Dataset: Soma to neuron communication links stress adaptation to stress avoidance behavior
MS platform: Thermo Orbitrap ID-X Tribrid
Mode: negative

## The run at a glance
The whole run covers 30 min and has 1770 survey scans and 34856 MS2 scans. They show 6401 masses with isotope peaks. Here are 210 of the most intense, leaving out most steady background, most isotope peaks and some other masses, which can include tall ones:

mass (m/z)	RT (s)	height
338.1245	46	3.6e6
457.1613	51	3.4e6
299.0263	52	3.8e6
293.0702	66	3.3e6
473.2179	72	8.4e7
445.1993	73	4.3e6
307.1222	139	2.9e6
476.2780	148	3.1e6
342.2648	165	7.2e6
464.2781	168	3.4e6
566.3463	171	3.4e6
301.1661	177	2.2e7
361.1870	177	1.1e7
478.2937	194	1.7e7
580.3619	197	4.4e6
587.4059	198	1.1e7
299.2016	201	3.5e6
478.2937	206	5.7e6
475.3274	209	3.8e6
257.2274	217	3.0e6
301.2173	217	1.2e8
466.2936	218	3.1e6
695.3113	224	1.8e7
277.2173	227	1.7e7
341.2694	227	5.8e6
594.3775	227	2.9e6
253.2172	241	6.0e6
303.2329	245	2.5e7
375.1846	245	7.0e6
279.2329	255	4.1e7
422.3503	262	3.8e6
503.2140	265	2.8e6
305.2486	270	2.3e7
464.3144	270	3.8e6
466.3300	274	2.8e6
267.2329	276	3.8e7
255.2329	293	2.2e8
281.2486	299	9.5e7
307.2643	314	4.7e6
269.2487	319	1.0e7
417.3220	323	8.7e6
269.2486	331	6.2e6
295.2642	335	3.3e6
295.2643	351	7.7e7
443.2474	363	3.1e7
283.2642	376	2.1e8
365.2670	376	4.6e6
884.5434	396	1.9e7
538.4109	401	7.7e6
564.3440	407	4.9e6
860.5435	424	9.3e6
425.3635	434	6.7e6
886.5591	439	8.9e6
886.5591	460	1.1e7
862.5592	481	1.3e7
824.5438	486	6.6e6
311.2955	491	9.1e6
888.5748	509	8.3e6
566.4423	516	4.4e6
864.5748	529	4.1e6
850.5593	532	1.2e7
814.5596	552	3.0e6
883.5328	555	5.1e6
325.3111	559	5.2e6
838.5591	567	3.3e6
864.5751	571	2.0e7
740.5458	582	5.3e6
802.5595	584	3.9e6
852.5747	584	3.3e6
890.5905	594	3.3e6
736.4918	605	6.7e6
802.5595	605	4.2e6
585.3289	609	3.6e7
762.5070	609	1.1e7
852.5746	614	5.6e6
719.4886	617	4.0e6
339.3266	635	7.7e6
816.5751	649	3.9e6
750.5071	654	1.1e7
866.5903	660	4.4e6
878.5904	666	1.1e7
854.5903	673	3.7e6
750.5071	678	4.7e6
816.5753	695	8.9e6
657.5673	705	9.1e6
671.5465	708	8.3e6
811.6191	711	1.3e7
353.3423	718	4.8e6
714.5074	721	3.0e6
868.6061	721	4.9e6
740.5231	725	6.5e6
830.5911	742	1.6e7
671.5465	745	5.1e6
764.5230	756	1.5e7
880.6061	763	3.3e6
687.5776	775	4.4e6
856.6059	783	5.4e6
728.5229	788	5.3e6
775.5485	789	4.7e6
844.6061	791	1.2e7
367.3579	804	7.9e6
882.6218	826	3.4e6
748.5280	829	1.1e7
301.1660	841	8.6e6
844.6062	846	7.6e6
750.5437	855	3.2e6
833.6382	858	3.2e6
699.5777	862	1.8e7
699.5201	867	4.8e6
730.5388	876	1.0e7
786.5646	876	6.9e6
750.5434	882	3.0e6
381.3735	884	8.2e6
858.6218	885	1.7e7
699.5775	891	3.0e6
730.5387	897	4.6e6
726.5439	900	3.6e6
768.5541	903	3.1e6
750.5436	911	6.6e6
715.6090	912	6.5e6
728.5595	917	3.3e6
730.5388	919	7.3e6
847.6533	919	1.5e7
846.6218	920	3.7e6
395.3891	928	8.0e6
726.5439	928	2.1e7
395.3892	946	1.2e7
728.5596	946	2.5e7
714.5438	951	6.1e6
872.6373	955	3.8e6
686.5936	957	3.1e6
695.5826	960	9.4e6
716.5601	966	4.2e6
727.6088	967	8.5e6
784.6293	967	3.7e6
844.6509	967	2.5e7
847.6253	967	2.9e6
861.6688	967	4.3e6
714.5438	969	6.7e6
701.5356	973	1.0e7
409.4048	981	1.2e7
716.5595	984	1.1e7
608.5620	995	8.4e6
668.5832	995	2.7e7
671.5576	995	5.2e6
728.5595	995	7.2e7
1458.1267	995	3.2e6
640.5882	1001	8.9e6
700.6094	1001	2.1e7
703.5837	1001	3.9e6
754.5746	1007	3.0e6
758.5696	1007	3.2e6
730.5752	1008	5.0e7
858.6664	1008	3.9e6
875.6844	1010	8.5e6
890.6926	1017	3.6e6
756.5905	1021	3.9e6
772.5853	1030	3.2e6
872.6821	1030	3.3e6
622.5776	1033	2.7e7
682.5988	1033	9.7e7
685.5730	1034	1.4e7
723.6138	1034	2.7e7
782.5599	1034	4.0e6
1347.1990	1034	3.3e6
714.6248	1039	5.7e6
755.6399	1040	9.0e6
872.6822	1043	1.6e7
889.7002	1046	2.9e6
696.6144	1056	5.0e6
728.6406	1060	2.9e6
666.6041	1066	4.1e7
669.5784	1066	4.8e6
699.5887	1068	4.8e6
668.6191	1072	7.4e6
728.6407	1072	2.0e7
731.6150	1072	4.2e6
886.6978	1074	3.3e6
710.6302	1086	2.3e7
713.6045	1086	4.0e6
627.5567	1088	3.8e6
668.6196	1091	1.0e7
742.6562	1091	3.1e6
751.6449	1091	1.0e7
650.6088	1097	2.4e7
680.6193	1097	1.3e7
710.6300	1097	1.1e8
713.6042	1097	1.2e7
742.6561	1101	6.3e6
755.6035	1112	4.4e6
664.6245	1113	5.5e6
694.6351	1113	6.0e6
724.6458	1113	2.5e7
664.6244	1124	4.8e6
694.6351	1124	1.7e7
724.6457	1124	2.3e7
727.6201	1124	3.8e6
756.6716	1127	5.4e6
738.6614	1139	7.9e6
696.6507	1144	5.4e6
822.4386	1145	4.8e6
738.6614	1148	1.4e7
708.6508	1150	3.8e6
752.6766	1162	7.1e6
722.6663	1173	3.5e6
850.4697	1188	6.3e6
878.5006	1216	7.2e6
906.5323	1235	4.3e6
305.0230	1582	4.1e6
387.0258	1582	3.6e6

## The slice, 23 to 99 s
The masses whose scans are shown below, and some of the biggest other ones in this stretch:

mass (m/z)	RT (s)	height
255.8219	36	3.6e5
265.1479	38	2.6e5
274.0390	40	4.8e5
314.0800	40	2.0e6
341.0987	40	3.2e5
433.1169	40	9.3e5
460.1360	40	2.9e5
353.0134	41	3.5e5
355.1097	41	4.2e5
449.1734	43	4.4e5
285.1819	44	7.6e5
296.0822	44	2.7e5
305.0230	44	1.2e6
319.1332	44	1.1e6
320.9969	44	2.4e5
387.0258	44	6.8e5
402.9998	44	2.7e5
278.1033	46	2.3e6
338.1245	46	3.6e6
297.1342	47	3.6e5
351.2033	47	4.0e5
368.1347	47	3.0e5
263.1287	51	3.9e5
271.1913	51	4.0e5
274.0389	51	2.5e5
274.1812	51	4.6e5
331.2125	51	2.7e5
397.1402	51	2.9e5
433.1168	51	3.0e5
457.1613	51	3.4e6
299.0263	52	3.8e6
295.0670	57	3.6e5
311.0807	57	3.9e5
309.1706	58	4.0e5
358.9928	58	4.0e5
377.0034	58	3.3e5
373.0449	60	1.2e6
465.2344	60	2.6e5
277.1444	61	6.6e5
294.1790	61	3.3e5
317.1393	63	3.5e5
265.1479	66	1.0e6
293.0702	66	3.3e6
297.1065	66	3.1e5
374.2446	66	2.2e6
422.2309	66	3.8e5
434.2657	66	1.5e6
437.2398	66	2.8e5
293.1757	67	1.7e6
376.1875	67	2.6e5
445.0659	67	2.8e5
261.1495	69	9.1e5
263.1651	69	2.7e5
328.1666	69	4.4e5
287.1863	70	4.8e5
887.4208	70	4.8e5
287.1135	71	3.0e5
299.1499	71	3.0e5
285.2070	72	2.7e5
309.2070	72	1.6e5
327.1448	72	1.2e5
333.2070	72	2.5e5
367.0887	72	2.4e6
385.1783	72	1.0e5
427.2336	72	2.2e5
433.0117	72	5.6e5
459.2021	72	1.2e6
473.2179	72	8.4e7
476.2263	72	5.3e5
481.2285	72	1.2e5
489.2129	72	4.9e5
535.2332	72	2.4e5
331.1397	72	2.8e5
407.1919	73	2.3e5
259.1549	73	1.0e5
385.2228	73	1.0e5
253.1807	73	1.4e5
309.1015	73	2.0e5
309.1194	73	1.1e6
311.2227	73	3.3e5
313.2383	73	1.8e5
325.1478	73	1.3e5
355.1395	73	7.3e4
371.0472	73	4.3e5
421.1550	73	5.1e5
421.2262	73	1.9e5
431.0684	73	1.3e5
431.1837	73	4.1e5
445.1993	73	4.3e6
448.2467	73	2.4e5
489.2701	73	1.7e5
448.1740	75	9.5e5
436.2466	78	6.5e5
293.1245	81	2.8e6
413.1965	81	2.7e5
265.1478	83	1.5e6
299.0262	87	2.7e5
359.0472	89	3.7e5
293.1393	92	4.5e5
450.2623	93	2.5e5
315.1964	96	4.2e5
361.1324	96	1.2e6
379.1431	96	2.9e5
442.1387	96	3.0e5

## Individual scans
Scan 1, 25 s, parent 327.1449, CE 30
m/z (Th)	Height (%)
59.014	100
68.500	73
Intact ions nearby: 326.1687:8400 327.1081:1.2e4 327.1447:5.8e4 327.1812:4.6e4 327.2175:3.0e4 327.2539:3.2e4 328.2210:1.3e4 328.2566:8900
Best ion formula, uncertain: C16H23O7-. A better scan would help confirm this. The spectrum may be mixed.
Peak formulas, by exact mass: 59.014: C2H3O2-

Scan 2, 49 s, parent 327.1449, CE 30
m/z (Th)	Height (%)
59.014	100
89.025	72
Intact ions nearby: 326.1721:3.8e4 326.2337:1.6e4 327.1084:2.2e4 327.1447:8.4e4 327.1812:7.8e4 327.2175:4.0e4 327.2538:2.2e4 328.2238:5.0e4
Best ion formula, uncertain: C16H23O7-. A better scan would help confirm this. The spectrum may be mixed.
Peak formulas, by exact mass: 59.014: C2H3O2- | 89.025: C3H5O3-

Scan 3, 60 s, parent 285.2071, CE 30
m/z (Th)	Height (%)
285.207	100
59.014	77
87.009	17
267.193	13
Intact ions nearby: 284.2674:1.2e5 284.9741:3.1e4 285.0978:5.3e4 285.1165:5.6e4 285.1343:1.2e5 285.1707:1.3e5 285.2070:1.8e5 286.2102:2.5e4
The ion is C16H29O4-.
Peak formulas, by exact mass: 59.014: C2H3O2- | 87.009: C3H3O3- | 285.207: precursor

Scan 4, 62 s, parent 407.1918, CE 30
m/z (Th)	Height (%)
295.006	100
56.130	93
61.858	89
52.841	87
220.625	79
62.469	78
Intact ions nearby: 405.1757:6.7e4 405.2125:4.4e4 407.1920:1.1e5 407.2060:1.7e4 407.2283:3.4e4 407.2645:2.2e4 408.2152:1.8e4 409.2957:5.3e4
Best ion formula, uncertain: C18H31O10-. A better scan would help confirm this. Some main peaks are unassigned, so the spectrum may be mixed.

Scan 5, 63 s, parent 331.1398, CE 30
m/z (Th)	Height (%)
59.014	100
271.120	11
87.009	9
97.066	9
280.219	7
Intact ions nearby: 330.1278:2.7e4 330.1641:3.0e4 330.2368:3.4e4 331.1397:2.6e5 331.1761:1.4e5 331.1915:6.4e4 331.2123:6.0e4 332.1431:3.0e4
The ion is C15H23O8-.
Peak formulas, by exact mass: 59.014: C2H3O2- | 87.009: C3H3O3- | 97.066: C6H9O-

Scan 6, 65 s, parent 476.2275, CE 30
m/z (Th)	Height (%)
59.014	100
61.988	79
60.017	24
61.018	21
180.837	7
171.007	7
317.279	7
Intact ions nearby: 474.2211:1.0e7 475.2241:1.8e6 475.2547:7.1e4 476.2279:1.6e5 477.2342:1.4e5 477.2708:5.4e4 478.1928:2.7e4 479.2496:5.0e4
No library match. Formula: undetermined.

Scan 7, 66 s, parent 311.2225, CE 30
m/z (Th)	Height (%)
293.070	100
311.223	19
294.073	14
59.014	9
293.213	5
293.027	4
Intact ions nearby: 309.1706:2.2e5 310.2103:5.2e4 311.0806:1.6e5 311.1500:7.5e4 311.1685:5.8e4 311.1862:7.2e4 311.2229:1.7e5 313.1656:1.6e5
The ion is C18H31O4-. A better scan would help confirm this. Some main peaks are unassigned, so the spectrum may be mixed. The spectrum may be mixed.

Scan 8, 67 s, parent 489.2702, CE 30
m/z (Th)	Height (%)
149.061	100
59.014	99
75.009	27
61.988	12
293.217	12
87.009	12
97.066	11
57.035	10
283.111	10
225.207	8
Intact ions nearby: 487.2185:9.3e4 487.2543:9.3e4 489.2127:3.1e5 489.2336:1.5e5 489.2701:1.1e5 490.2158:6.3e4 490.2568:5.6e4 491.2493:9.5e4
Best ion formula, uncertain: C24H41O10-. This ion alone may not settle the call. The spectrum may be mixed.
Peak formulas, by exact mass: 57.035: C3H5O- | 59.014: C2H3O2- | 75.009: C2H3O3- | 87.009: C3H3O3- | 97.066: C6H9O- | 149.061: C9H9O2-

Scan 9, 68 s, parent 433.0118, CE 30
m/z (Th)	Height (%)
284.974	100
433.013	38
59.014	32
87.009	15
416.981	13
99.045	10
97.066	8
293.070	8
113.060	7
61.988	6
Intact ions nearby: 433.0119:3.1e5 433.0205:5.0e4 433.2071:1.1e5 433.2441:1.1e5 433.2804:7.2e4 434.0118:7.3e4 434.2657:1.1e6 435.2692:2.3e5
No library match. Tentative formulas, best first: C12H9N4O14- 0.86. Top candidate: [M-H]- of C12H10N4O14. Assuming C12H9N4O14-: fragment formulas: 87.009 C3H3O3-, 59.014 C2H3O2-. The spectrum may be mixed.

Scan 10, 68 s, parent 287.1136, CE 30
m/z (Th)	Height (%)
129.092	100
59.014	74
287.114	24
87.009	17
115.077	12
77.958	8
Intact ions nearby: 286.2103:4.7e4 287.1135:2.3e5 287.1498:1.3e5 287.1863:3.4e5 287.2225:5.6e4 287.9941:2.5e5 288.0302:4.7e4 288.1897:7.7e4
Best ion formula, uncertain: C13H19O7-. A better scan would help confirm this. The spectrum may be mixed.
Peak formulas, by exact mass: 59.014: C2H3O2- | 87.009: C3H3O3- | 115.077: C6H11O2- | 129.092: C7H13O2- | 287.114: precursor

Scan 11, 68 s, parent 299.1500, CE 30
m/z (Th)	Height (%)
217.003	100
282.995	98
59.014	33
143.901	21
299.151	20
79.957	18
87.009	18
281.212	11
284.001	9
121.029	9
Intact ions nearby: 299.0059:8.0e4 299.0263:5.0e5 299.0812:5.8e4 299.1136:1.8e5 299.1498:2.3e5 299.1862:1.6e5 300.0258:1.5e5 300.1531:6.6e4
The ion is C15H23O6-. This ion alone may not settle the call. The spectrum may be mixed.

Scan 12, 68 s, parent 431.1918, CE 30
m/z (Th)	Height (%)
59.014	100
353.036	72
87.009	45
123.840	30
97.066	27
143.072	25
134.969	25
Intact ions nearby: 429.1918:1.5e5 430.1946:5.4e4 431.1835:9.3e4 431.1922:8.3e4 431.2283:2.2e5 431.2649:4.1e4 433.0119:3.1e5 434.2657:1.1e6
The ion is C20H31O10-. A better scan would help confirm this. The spectrum may be mixed.
Peak formulas, by exact mass: 59.014: C2H3O2- | 87.009: C3H3O3- | 97.066: C6H9O- | 143.072: C7H11O3-

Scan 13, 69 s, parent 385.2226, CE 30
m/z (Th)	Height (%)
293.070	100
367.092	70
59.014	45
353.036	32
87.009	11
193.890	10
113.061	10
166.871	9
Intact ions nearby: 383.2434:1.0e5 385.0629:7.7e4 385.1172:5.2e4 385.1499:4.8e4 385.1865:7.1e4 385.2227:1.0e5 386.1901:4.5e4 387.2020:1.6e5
Best ion formula, uncertain: C20H33O7-. A better scan would help confirm this. Some main peaks are unassigned, so the spectrum may be mixed. The spectrum may be mixed.

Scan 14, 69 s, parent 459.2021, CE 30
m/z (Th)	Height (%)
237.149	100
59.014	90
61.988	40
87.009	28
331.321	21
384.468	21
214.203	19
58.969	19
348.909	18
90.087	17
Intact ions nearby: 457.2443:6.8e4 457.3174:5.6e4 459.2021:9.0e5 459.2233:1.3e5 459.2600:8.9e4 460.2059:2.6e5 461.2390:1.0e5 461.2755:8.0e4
Best ion formula, uncertain: C25H31O8-. A better scan would help confirm this.
Peak formulas, by exact mass: 59.014: C2H3O2- | 87.009: C3H3O3- | 237.149: C14H21O3-

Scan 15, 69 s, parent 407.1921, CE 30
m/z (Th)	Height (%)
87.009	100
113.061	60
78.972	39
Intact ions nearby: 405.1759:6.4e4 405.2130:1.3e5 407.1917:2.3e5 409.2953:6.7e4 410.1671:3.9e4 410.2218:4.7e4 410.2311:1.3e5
Best ion formula, uncertain: C18H31O10-.
Peak formulas, by exact mass: 87.009: C3H3O3- | 113.061: C6H9O2-

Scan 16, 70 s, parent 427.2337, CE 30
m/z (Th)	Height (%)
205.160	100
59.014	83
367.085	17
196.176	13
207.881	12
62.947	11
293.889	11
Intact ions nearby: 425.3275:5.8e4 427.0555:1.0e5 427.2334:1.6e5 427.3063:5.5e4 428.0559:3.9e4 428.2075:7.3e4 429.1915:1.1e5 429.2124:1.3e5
The ion is C22H35O8-. A better scan would help confirm this. The spectrum may be mixed.
Peak formulas, by exact mass: 59.014: C2H3O2- | 205.160: C14H21O-

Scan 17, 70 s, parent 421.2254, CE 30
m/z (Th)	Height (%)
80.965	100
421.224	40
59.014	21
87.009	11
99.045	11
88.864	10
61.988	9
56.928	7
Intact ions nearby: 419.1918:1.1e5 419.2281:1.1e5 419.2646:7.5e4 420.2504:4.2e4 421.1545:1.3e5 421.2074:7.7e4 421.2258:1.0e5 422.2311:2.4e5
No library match. Formula: undetermined. The spectrum may be mixed.

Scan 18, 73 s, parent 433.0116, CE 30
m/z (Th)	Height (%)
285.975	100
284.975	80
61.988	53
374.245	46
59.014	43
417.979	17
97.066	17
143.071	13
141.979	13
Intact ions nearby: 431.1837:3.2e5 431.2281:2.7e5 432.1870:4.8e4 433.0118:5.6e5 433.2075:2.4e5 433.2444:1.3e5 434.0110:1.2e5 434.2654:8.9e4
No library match. Formula: undetermined.

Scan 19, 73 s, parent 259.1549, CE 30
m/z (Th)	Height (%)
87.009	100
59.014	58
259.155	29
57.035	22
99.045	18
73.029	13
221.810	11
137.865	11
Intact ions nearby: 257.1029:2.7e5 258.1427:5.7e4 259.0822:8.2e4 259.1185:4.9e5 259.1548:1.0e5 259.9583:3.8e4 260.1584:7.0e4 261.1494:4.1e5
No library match. Formula: undetermined. The spectrum may be mixed.

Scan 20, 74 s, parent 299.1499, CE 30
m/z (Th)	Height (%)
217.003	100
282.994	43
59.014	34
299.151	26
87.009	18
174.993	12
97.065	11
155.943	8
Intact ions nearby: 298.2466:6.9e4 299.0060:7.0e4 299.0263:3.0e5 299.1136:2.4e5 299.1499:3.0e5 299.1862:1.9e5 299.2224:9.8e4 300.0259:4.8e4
The ion is C15H23O6-. This ion alone may not settle the call. The spectrum may be mixed.

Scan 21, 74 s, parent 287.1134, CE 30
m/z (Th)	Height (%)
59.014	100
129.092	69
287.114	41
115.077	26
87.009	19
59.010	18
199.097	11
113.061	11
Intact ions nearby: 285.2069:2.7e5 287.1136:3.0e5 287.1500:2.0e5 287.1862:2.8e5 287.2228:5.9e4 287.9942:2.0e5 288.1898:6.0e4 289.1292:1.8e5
Best ion formula, uncertain: C13H19O7-. The spectrum may be mixed.
Possible structures for C13H20O7 [M-H]- (probability): CCCCCCC(=O)OCC(O)C1OC(=O)C(O)=C1O: 0.10 | CCC(C)(C)CC(=O)OCC(O)C1OC(=O)C(O)=C1O: 0.05 | CCCCCCC(=O)OCC(O)C1OC(=O)C(O)C1=O: 0.04 | other: 0.81
Peak formulas, by exact mass: 59.014: C2H3O2- | 87.009: C3H3O3- | 113.061: C6H9O2- | 115.077: C6H11O2- | 129.092: C7H13O2- | 199.097: C10H15O4- (C3H4O3 lost) | 287.114: precursor

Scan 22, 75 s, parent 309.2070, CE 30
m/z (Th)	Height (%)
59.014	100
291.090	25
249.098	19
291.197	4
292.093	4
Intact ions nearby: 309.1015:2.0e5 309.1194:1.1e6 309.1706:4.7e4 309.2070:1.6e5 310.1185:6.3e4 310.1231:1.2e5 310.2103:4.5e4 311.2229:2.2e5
Best ion formula, uncertain: C18H29O4-. The spectrum may be mixed.
Peak formulas, by exact mass: 59.014: C2H3O2- | 291.197: C18H27O3- (H2O lost)

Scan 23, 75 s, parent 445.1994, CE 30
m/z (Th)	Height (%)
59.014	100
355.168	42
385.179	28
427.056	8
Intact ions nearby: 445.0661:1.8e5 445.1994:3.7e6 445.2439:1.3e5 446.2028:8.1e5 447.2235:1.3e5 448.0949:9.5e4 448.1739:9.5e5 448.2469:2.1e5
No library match. Tentative formulas, best first: C21H34O8P- 0.87. Top candidate: [M-H]- of C21H35O8P. Assuming C21H34O8P-: fragments: 385.179 C19H30O6P-, 355.168 C18H28O5P-, 59.014 C2H3O2-. Precursor loses C2H4O2 to 385.179.

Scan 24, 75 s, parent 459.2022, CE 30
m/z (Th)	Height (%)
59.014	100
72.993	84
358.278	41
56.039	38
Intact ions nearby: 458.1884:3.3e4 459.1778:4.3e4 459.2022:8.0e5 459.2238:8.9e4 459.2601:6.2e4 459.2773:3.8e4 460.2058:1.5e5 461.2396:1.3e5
Best ion formula, uncertain: C25H31O8-. A better scan would help confirm this.
Peak formulas, by exact mass: 59.014: C2H3O2- | 72.993: C2HO3-

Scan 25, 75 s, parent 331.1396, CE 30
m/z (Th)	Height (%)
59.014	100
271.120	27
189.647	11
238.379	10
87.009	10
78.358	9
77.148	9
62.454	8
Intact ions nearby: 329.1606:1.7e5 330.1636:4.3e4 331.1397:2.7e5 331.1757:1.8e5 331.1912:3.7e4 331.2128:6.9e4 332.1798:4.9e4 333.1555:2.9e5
The ion is C15H23O8-. The spectrum may be mixed.
Peak formulas, by exact mass: 59.014: C2H3O2- | 87.009: C3H3O3- | 271.120: C13H19O6- (C2H4O2 lost)

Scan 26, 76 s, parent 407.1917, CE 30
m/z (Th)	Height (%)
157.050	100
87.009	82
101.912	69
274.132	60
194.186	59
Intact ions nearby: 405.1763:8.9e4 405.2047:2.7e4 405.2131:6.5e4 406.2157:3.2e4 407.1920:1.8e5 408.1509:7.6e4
Best ion formula, uncertain: C18H31O10-. Some main peaks are unassigned, so the spectrum may be mixed.

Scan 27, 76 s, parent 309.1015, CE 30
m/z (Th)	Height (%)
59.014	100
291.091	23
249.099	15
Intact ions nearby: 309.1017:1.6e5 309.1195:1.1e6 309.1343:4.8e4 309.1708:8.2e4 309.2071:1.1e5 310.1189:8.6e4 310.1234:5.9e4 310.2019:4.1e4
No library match. Tentative formulas, best first: C12H21O7S- 0.76. Top candidate: [M-H]- of C12H22O7S. Assuming C12H21O7S-: fragments: 291.091 C12H19O6S-, 249.099 C10H17O7-, 59.014 C2H3O2-. The spectrum may be mixed.

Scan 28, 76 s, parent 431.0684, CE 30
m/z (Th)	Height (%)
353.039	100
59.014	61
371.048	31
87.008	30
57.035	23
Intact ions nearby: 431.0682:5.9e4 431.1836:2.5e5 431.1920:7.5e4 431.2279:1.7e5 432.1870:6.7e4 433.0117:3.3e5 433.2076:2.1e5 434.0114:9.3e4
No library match. Tentative formulas, best first: C14H15N4O12- 0.18. Precursor loses C2H4O2 to 371.048. The spectrum may be mixed.

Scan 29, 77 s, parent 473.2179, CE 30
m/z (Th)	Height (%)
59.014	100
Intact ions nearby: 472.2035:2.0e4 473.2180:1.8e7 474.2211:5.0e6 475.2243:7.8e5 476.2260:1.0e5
Best ion formula, uncertain: C26H33O8-. A better scan would help confirm this.
Peak formulas, by exact mass: 59.014: C2H3O2-

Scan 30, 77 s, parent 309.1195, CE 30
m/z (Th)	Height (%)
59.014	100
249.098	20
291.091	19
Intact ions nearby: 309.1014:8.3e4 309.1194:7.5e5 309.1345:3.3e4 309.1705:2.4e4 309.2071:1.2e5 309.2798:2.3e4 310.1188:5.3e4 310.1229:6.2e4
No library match. Tentative formulas, best first: C12H21O9- 0.17; C13H17N4O5- 0.08. Precursor loses C2H4O2 to 249.098.

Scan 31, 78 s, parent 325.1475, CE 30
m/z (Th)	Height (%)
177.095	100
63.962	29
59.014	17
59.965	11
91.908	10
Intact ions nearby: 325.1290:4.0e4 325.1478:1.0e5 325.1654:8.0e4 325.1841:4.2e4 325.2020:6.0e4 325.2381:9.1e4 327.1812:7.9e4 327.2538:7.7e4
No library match. Tentative formulas, best first: C17H25O4S- 0.72. Top candidate: [M-H]- of C17H26O4S. Assuming C17H25O4S-: fragments: 177.095 C8H17O2S-, 59.014 C2H3O2-. The spectrum may be mixed.

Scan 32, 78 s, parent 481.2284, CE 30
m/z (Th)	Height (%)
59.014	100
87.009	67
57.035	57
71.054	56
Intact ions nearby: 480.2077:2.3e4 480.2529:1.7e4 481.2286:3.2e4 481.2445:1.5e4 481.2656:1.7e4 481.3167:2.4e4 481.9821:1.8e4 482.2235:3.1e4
Best ion formula, uncertain: C21H37O12-. This ion alone may not settle the call. The spectrum may be mixed.
Peak formulas, by exact mass: 57.035: C3H5O- | 59.014: C2H3O2- | 87.009: C3H3O3-

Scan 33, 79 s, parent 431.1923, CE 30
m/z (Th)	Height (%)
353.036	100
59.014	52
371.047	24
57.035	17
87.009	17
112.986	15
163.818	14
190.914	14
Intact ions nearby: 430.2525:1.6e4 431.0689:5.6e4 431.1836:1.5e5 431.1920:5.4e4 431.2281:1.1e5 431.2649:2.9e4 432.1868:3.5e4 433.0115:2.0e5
The ion is C20H31O10-. A better scan would help confirm this. Some main peaks are unassigned, so the spectrum may be mixed. The spectrum may be mixed.

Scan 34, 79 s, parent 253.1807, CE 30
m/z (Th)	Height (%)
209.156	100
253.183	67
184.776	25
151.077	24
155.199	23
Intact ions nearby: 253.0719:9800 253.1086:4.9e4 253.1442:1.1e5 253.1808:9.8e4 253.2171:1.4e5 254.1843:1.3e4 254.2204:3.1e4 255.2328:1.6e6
Likely formula C15H26O3 ([M-H]-, ion C15H25O3-). The spectrum may be mixed.

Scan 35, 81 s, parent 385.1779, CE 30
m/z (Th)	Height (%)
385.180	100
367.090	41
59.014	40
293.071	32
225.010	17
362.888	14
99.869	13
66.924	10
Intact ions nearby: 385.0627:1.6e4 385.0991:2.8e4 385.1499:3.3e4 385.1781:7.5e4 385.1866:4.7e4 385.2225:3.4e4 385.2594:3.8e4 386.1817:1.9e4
This mass peaks at the same time as that of scan 12, and together they fit one molecule, C19H30O8, as [M+HCOO]- there and [M-H]- here. Going by this scan only: Best ion formula, uncertain: C20H30ClO5-. This ion alone may not settle the call. The spectrum may be mixed.

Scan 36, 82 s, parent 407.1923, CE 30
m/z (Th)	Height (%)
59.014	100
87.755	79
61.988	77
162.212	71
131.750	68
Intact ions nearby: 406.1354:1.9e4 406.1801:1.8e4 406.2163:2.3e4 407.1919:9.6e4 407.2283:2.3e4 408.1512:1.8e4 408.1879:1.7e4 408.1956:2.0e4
The ion is C18H31O10-. A better scan would help confirm this. Some main peaks are unassigned, so the spectrum may be mixed.

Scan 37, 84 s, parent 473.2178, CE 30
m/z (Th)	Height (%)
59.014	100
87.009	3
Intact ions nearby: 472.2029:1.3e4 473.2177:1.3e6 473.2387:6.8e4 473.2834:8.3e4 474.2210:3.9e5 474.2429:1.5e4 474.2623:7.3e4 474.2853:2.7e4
Best ion formula, uncertain: C26H33O8-. A better scan would help confirm this.
Peak formulas, by exact mass: 59.014: C2H3O2-

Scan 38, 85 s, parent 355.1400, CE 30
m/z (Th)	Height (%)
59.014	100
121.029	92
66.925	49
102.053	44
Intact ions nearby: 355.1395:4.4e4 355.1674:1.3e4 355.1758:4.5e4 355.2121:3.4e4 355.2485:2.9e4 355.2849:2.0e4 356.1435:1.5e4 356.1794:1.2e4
Best ion formula, uncertain: C17H23O8-. A better scan would help confirm this. The spectrum may be mixed.
Peak formulas, by exact mass: 59.014: C2H3O2- | 121.029: C7H5O2-

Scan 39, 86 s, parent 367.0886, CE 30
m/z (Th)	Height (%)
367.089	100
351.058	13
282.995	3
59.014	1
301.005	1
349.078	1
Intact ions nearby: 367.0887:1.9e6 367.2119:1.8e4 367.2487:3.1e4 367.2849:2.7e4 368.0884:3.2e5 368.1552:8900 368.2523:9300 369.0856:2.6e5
Reads as metal adduct ion.

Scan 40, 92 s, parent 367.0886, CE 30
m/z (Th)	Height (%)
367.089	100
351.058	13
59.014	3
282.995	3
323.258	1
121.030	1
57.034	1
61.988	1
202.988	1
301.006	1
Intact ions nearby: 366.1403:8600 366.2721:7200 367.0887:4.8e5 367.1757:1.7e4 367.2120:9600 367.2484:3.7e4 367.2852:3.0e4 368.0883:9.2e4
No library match. Tentative formulas, best first: C17H20ClN2O3S- 0.21; C14H15N4O8- 0.17.

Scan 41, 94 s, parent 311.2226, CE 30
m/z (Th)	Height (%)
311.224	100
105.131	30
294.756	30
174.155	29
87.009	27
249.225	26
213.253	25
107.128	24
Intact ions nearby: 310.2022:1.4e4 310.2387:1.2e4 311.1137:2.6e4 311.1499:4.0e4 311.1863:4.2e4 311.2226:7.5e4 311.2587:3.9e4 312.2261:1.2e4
Best ion formula, uncertain: C18H31O4-. The spectrum may be mixed.

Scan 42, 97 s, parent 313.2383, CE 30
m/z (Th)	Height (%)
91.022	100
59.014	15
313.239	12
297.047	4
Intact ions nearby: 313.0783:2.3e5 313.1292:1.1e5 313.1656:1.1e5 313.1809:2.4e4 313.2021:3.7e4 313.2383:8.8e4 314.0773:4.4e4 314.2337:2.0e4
The ion is C18H33O4-. A better scan would help confirm this. Some main peaks are unassigned, so the spectrum may be mixed. The spectrum may be mixed.

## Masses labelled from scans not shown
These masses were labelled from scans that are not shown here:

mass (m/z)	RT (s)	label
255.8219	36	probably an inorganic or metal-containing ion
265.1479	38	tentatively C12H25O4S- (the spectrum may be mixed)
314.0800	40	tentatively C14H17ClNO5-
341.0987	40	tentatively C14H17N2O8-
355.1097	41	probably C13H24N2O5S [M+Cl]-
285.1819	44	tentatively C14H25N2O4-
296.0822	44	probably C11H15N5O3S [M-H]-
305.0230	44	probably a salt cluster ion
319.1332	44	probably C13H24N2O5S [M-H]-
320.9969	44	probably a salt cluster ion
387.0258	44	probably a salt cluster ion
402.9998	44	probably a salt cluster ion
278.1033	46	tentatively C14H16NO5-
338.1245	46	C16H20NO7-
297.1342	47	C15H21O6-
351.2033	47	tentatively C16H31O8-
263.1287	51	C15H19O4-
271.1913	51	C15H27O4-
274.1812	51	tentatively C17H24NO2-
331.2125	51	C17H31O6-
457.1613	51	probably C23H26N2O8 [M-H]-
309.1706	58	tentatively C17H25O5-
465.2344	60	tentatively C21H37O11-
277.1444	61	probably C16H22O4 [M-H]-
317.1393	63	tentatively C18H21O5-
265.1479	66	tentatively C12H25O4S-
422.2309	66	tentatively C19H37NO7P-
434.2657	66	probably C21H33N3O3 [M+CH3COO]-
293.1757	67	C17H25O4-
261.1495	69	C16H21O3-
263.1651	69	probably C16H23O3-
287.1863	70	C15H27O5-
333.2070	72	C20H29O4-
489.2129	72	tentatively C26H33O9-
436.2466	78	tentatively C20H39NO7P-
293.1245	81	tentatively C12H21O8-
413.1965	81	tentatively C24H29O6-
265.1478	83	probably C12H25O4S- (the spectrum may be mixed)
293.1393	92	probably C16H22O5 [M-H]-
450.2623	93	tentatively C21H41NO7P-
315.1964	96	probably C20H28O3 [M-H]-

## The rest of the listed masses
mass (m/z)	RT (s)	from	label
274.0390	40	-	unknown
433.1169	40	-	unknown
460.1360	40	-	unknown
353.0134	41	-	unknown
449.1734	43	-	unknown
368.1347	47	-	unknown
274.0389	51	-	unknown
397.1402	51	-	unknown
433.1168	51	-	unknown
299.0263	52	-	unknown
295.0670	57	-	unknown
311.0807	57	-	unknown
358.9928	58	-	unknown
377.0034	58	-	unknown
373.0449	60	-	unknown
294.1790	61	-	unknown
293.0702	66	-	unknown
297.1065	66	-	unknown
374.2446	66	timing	probably [M-H]- of the molecule that gives 434.2657 (C21H33N3O3)
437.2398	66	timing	probably [M+NO3]- of the molecule that gives 434.2657 (C21H33N3O3)
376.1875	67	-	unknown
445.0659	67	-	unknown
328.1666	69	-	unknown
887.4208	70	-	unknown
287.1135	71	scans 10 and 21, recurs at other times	tentatively C13H19O7- (the spectrum may be mixed) (perhaps background, or a peak's tail)
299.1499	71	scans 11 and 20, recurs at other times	probably C15H23O6- (the spectrum may be mixed) (perhaps background, or a peak's tail)
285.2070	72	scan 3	C16H29O4-
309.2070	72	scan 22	tentatively C18H29O4- (the spectrum may be mixed)
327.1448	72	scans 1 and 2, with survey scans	probably an isotope peak of 325.1478, and not the ion that its scan alone suggests
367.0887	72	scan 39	probably a metal adduct ion
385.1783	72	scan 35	tentatively C20H30ClO5- (the spectrum may be mixed)
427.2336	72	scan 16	probably C22H35O8- (the spectrum may be mixed)
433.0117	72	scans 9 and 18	unknown
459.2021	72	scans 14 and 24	tentatively C25H31O8-
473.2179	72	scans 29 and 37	tentatively C26H33O8-
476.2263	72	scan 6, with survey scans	probably an isotope peak of 473.2179
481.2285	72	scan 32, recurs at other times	tentatively C21H37O12- (the spectrum may be mixed) (perhaps background, or a peak's tail)
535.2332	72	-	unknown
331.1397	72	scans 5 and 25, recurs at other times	C15H23O8- (perhaps background, or a peak's tail)
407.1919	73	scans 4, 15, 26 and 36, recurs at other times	tentatively C18H31O10- (the spectrum may be mixed) (perhaps background, or a peak's tail)
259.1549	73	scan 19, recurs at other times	unknown (perhaps background, or a peak's tail)
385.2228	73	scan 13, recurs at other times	tentatively C20H33O7- (the spectrum may be mixed) (perhaps background, or a peak's tail)
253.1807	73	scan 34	probably C15H26O3 [M-H]- (the spectrum may be mixed)
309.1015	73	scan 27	unknown
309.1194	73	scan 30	unknown
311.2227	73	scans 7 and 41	probably C18H31O4- (the spectrum may be mixed)
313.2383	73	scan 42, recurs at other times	probably C18H33O4- (the spectrum may be mixed) (perhaps background, or a peak's tail)
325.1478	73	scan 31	unknown
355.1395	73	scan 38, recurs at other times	tentatively C17H23O8- (the spectrum may be mixed) (perhaps background, or a peak's tail)
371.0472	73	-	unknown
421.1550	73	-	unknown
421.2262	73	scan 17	unknown
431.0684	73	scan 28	unknown
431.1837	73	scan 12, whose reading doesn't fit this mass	unknown
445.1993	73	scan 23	unknown
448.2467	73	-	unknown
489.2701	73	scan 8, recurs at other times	tentatively C24H41O10- (the spectrum may be mixed) (perhaps background, or a peak's tail)
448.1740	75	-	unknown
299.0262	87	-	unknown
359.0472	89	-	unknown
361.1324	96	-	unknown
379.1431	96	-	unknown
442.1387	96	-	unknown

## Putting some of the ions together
- At 66 s, 3 masses probably come from one molecule, C21H33N3O3: 434.2657 [M+CH3COO]-, 374.2446 [M-H]- and 437.2398 [M+NO3]-.